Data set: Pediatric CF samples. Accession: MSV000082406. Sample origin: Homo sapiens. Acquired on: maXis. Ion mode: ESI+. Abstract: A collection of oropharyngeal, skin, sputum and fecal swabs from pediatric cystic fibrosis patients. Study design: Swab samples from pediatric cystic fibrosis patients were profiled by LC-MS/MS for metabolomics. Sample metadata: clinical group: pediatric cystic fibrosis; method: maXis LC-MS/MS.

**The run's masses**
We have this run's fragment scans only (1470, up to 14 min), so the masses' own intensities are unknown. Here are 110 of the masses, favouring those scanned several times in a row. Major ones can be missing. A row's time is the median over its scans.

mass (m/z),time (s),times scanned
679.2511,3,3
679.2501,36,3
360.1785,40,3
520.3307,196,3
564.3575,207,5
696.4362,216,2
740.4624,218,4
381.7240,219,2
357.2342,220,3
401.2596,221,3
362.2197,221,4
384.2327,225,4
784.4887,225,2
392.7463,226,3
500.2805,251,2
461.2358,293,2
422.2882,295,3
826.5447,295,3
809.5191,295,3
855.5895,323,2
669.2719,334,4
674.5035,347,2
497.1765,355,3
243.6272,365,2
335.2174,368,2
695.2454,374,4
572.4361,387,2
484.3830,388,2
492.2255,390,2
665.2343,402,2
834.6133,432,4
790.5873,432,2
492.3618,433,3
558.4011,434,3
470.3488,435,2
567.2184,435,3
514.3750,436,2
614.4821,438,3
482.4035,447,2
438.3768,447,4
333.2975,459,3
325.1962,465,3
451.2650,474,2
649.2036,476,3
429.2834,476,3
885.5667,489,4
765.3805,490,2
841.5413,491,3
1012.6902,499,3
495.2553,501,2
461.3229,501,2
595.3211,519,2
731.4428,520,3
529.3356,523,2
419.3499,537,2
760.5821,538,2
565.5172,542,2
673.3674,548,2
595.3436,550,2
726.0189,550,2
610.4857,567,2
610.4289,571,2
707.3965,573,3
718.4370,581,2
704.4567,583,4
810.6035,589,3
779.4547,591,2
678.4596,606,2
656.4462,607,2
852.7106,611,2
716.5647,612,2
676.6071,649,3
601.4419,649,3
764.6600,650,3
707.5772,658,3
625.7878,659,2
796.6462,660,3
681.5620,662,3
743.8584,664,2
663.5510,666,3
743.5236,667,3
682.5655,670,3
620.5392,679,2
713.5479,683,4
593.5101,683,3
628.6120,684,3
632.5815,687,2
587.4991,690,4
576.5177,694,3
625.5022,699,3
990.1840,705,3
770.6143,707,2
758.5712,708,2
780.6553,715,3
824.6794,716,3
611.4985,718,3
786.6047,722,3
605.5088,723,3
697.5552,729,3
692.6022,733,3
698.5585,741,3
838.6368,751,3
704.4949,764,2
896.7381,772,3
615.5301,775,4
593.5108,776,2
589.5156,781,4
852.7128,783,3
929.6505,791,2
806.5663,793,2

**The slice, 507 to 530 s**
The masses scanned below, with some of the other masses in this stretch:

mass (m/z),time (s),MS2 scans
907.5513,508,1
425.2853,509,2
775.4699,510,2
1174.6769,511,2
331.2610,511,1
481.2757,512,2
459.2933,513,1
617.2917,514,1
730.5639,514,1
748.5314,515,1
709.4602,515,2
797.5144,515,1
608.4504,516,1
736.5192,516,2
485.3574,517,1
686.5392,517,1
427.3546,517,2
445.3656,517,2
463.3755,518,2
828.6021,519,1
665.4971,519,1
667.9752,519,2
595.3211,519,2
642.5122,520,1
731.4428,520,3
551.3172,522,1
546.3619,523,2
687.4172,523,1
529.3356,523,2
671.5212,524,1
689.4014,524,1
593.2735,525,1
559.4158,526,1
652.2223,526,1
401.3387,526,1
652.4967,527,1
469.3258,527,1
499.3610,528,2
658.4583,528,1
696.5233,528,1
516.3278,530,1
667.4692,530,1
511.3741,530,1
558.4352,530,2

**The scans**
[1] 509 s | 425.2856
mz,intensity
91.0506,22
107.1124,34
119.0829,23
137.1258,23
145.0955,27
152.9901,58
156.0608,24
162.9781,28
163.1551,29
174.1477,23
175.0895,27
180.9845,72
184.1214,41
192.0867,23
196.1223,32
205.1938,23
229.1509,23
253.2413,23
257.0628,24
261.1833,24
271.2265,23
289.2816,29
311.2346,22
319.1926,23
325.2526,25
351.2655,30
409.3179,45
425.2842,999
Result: Ion formula probably C22H42NaO6+. A better scan would help confirm this.

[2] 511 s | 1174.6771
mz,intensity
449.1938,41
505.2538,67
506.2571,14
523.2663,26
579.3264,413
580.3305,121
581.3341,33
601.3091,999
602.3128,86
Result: Ion formula probably C56H106NO20P2+. This ion alone may not settle the call. Some main peaks are unassigned, so the spectrum may be mixed.

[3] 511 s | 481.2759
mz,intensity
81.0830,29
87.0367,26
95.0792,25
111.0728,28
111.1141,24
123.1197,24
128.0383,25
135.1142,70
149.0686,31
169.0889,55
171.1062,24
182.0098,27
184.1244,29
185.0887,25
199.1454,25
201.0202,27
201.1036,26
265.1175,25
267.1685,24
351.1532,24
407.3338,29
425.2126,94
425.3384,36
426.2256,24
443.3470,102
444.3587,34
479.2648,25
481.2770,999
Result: The ion is C24H42NaO8+. This ion alone may not settle the call.

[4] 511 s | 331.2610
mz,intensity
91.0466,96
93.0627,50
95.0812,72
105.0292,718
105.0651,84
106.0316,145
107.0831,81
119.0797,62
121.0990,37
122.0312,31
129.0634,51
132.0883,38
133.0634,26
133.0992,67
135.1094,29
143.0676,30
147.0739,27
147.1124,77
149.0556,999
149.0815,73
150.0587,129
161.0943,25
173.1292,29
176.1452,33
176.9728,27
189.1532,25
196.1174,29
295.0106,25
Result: Small ions: 105.0651 C3H9N2O2+. No confident formula. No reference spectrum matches.

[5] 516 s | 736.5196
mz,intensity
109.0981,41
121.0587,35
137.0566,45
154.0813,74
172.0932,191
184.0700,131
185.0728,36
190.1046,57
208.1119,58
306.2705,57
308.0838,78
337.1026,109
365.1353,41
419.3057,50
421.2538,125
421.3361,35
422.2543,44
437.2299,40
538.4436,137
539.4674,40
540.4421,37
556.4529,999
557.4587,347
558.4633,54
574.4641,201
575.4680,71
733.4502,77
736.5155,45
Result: Likely formula C38H73NO12 ([M+H]+, ion C38H74NO12+). Estimated probability 0.76.
Candidates for C38H73NO12 [M+H]+, with the chance of each: 0.13 CCCCCCCCCCCCCCCCCCCCCCC(O)C(=O)NC(COC1OC(CO)C(O)C(O)C1O)C(O)C(O)CCCC(=O)O (in silico) | 0.87 not listed
Peak formulas, by exact mass: 208.1119 = C15H14N+ | 538.4436 = C32H60NO5+ | 556.4529 = C32H62NO6+ | 574.4641 = C32H64NO7+ | 736.5155 = C38H74NO12+ precursor

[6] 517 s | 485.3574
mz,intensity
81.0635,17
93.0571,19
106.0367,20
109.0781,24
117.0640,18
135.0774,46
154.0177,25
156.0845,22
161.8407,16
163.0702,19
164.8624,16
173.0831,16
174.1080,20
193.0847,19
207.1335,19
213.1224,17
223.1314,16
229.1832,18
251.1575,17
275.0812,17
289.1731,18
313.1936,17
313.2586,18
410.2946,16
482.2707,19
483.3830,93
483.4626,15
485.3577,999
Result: Ion formula probably C29H50NaO4+. This ion alone may not settle the call.

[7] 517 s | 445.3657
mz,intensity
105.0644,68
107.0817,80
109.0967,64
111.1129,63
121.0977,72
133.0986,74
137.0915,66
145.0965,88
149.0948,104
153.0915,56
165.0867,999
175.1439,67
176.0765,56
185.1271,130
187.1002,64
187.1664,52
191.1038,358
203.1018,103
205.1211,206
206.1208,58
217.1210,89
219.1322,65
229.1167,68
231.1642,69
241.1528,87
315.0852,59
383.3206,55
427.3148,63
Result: Ion formula probably C29H49O3+. Some main peaks are unassigned, so the spectrum may be mixed.

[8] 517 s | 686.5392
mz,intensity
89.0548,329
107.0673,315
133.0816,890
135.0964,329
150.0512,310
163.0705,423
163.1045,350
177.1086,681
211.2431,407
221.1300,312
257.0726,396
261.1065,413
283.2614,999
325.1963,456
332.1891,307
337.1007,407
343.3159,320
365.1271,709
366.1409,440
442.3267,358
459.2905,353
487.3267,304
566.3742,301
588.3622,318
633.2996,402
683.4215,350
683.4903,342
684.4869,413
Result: Ion formula probably C35H76NO11+. A better scan would help confirm this. Some main peaks are unassigned, so the spectrum may be mixed.

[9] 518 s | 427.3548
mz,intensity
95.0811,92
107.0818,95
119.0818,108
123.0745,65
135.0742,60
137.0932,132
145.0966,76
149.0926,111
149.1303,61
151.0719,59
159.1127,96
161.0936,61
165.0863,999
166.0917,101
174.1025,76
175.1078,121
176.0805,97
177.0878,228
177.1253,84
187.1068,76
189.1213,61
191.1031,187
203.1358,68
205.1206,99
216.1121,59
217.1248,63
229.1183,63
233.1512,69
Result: Ion formula probably C29H47O2+. This ion alone may not settle the call. Some main peaks are unassigned, so the spectrum may be mixed.

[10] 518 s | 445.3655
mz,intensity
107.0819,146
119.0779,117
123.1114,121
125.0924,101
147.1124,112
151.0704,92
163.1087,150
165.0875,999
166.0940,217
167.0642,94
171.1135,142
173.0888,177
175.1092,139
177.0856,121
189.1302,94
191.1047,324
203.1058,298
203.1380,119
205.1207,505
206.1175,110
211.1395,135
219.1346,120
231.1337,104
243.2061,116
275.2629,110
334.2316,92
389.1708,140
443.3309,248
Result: The ion is C29H49O3+. Some main peaks are unassigned, so the spectrum may be mixed.

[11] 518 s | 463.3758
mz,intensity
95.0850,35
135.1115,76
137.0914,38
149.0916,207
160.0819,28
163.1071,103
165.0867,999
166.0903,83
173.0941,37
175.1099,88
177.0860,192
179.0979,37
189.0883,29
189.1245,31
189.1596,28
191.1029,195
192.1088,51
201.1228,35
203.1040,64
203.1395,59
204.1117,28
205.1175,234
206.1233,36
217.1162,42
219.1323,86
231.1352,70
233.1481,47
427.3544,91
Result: Ion formula probably C29H51O4+. This ion alone may not settle the call. Some main peaks are unassigned, so the spectrum may be mixed.

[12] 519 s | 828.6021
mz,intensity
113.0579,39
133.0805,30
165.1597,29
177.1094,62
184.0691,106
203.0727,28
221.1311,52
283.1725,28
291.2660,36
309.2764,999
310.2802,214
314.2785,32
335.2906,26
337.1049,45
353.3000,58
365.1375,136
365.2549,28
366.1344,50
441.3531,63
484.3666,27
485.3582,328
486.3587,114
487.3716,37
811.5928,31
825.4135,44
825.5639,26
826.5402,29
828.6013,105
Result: [M+NH4]+ of C42H82O14; a weak lead is CCCCCCCCC=CCCCCCCCC(=O)OCCOCCOCCOCCOCCOCCOCCOCCOCCOCCOCCOCCO or something close to it. A better scan would help confirm this. Estimated probability 0.52.
Peak formulas, by exact mass: 221.1311 = C17H17+ | 309.2764 = C20H37O2+ | 828.6013 = C42H86NO14+ precursor

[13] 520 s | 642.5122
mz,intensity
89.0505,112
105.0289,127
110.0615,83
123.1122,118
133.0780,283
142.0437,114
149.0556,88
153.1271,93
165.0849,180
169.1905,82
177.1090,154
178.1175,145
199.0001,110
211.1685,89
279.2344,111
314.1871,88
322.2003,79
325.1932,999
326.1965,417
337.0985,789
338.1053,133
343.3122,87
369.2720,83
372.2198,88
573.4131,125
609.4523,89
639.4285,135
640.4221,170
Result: The ion is C33H72NO10+. A better scan would help confirm this.

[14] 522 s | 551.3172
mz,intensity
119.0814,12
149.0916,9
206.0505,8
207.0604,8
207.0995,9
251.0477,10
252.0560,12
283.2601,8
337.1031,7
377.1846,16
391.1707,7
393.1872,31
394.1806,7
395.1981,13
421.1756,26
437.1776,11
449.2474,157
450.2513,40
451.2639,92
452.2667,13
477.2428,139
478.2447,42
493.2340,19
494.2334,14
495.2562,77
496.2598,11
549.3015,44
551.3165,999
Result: Likely formula C28H48O9 ([M+Na]+, ion C28H48NaO9+). This ion alone may not settle the call. Estimated probability 0.77.
Peak formulas, by exact mass: 207.0995 = C10H16NaO3+ | 391.1707 = C19H28NaO7+ | 393.1872 = C19H30NaO7+ | 437.1776 = C20H30NaO9+ | 449.2474 = C23H38NaO7+ | 451.2639 = C23H40NaO7+ | 477.2428 = C24H38NaO8+ (C4H10O lost) | 495.2562 = C24H40NaO9+ (C4H8 lost) | 551.3165 = C28H48NaO9+ precursor

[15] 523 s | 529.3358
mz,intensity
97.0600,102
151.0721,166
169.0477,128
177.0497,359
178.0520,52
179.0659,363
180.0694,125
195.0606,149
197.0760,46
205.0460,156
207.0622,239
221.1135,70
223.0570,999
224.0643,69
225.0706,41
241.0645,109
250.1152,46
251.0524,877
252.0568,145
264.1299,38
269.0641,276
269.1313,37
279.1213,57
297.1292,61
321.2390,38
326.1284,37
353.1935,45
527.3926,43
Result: Elutes with scan 14, and together they fit one molecule, C28H48O9, as [M+Na]+ there and [M+H]+ here. So this ion is probably C28H49O9+.

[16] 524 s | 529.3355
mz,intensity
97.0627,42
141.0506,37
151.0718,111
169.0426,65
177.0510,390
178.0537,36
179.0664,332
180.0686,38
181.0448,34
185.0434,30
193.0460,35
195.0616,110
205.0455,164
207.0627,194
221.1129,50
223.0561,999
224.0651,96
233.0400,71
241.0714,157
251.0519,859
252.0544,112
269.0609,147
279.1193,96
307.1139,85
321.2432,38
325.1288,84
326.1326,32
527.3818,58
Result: Comes out with scan 14, and the two masses fit one molecule, C28H48O9, as [M+Na]+ there and [M+H]+ here. That would make the ion C28H49O9+.

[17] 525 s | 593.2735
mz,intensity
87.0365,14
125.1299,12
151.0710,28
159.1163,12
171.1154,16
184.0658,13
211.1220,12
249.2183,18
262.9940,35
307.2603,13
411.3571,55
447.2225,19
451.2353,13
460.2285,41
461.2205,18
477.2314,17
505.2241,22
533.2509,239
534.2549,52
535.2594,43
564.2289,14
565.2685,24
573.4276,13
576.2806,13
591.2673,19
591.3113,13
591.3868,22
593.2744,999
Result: Ion formula probably C35H37N4O5+. Estimated probability 0.54.
Peak formulas, by exact mass: 151.0710 = C4H11N2O4+ | 159.1163 = C12H15+ | 171.1154 = C13H15+ | 211.1220 = C14H15N2+ | 451.2353 = C30H31N2O2+ | 461.2205 = C31H29N2O2+ | 505.2241 = C31H29N4O3+ (C4H8O2 lost) | 533.2509 = C33H33N4O3+ (C2H4O2 lost) | 535.2594 = C34H35N2O4+ (CH2N2O lost) | 593.2744 = C35H37N4O5+ precursor

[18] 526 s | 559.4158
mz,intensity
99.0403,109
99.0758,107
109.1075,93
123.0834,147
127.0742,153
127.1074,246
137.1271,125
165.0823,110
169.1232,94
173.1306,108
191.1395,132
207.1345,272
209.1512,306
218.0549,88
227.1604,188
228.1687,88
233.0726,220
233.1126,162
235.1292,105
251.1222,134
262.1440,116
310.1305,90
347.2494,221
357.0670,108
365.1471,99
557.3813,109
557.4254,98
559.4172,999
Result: No confident formula. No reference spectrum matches.

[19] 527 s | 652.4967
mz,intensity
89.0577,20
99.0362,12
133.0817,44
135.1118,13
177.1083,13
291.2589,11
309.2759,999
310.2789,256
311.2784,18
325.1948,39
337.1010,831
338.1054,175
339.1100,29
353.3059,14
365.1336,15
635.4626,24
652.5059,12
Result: The ion is C34H70NO10+.

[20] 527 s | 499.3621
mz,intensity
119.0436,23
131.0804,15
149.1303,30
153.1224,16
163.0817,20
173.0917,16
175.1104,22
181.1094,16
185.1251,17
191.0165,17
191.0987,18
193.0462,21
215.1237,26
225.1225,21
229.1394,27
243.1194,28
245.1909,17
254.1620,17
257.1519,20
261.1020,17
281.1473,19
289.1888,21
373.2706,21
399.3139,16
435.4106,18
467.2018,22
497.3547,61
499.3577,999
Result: Small ions: 173.0917 C7H13N2O3+, 131.0804 C5H11N2O2+. No confident formula. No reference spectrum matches.

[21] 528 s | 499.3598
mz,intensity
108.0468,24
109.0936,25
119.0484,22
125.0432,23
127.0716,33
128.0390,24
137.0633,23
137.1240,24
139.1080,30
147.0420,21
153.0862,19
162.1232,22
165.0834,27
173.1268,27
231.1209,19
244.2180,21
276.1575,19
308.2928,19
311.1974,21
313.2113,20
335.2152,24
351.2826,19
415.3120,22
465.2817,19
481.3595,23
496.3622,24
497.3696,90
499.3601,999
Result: Small ions: 162.1232 C6H16N3O2+. No confident formula. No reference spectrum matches.

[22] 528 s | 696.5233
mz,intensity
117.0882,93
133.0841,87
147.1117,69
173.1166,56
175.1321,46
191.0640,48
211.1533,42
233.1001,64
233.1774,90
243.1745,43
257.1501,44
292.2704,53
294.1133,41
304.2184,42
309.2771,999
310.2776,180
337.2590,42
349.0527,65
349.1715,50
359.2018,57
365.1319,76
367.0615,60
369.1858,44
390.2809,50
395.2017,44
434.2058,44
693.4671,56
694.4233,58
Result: Ion formula probably C36H74NO11+. Estimated probability 0.56.
Peak formulas, by exact mass: 173.1166 = C9H17O3+ | 175.1321 = C9H19O3+ | 233.1001 = C10H17O6+ | 243.1745 = C17H23O+ | 309.2771 = C20H37O2+ | 337.2590 = C17H37O6+

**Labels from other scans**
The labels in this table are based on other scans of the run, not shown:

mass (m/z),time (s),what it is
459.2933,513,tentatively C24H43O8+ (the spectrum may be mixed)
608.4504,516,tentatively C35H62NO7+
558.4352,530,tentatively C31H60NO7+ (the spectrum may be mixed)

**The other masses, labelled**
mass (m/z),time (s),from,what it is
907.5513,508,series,"probably a PEG-type polymer or detergent, one of a series with steps of C2H4O"
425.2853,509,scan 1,tentatively C22H42NaO6+
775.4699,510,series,"probably a PEG-type polymer or detergent, one of a series with steps of C2H4O"
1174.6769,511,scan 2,tentatively C56H106NO20P2+ (the spectrum may be mixed)
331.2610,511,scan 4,unknown
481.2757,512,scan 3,probably C24H42NaO8+
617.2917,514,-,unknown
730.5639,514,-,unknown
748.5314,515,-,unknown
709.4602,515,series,"probably a PEG-type polymer or detergent, one of a series with steps of C2H4O"
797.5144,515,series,"probably a PEG-type polymer or detergent, one of a series with steps of C2H4O"
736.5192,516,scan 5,probably C38H73NO12 [M+H]+
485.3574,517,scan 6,tentatively C29H50NaO4+
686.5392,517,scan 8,tentatively C35H76NO11+ (the spectrum may be mixed)
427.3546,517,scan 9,tentatively C29H47O2+ (the spectrum may be mixed)
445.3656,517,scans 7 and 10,tentatively C29H49O3+ (the spectrum may be mixed)
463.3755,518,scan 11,tentatively C29H51O4+ (the spectrum may be mixed)
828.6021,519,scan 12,"tentatively CCCCCCCCC=CCCCCCCCC(=O)OCCOCCOCCOCCOCCOCCOCCOCCOCCOCCOCCOCCO or an isomer, C42H82O14 [M+NH4]+, usually a lab contaminant"
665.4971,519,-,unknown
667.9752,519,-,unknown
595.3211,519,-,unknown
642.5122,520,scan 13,probably C33H72NO10+
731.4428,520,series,"probably a PEG-type polymer or detergent, one of a series with steps of C2H4O"
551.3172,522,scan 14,probably C28H48O9 [M+Na]+
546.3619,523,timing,probably [M+NH4]+ of the molecule that gives 551.3172 (C28H48O9)
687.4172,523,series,"probably a PEG-type polymer or detergent, one of a series with steps of C2H4O"
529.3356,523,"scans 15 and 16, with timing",probably [M+H]+ of the molecule that gives 551.3172 (C28H48O9)
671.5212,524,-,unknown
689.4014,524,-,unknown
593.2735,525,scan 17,tentatively C35H37N4O5+
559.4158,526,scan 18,unknown
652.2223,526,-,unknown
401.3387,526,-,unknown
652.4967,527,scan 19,probably C34H70NO10+
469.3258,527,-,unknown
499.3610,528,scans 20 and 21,unknown
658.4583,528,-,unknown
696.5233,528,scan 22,tentatively C36H74NO11+
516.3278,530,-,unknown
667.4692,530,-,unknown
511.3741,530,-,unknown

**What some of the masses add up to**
- At 522 s, 3 masses probably come from one molecule, C28H48O9: 551.3172 [M+Na]+, 529.3356 [M+H]+ and 546.3619 [M+NH4]+.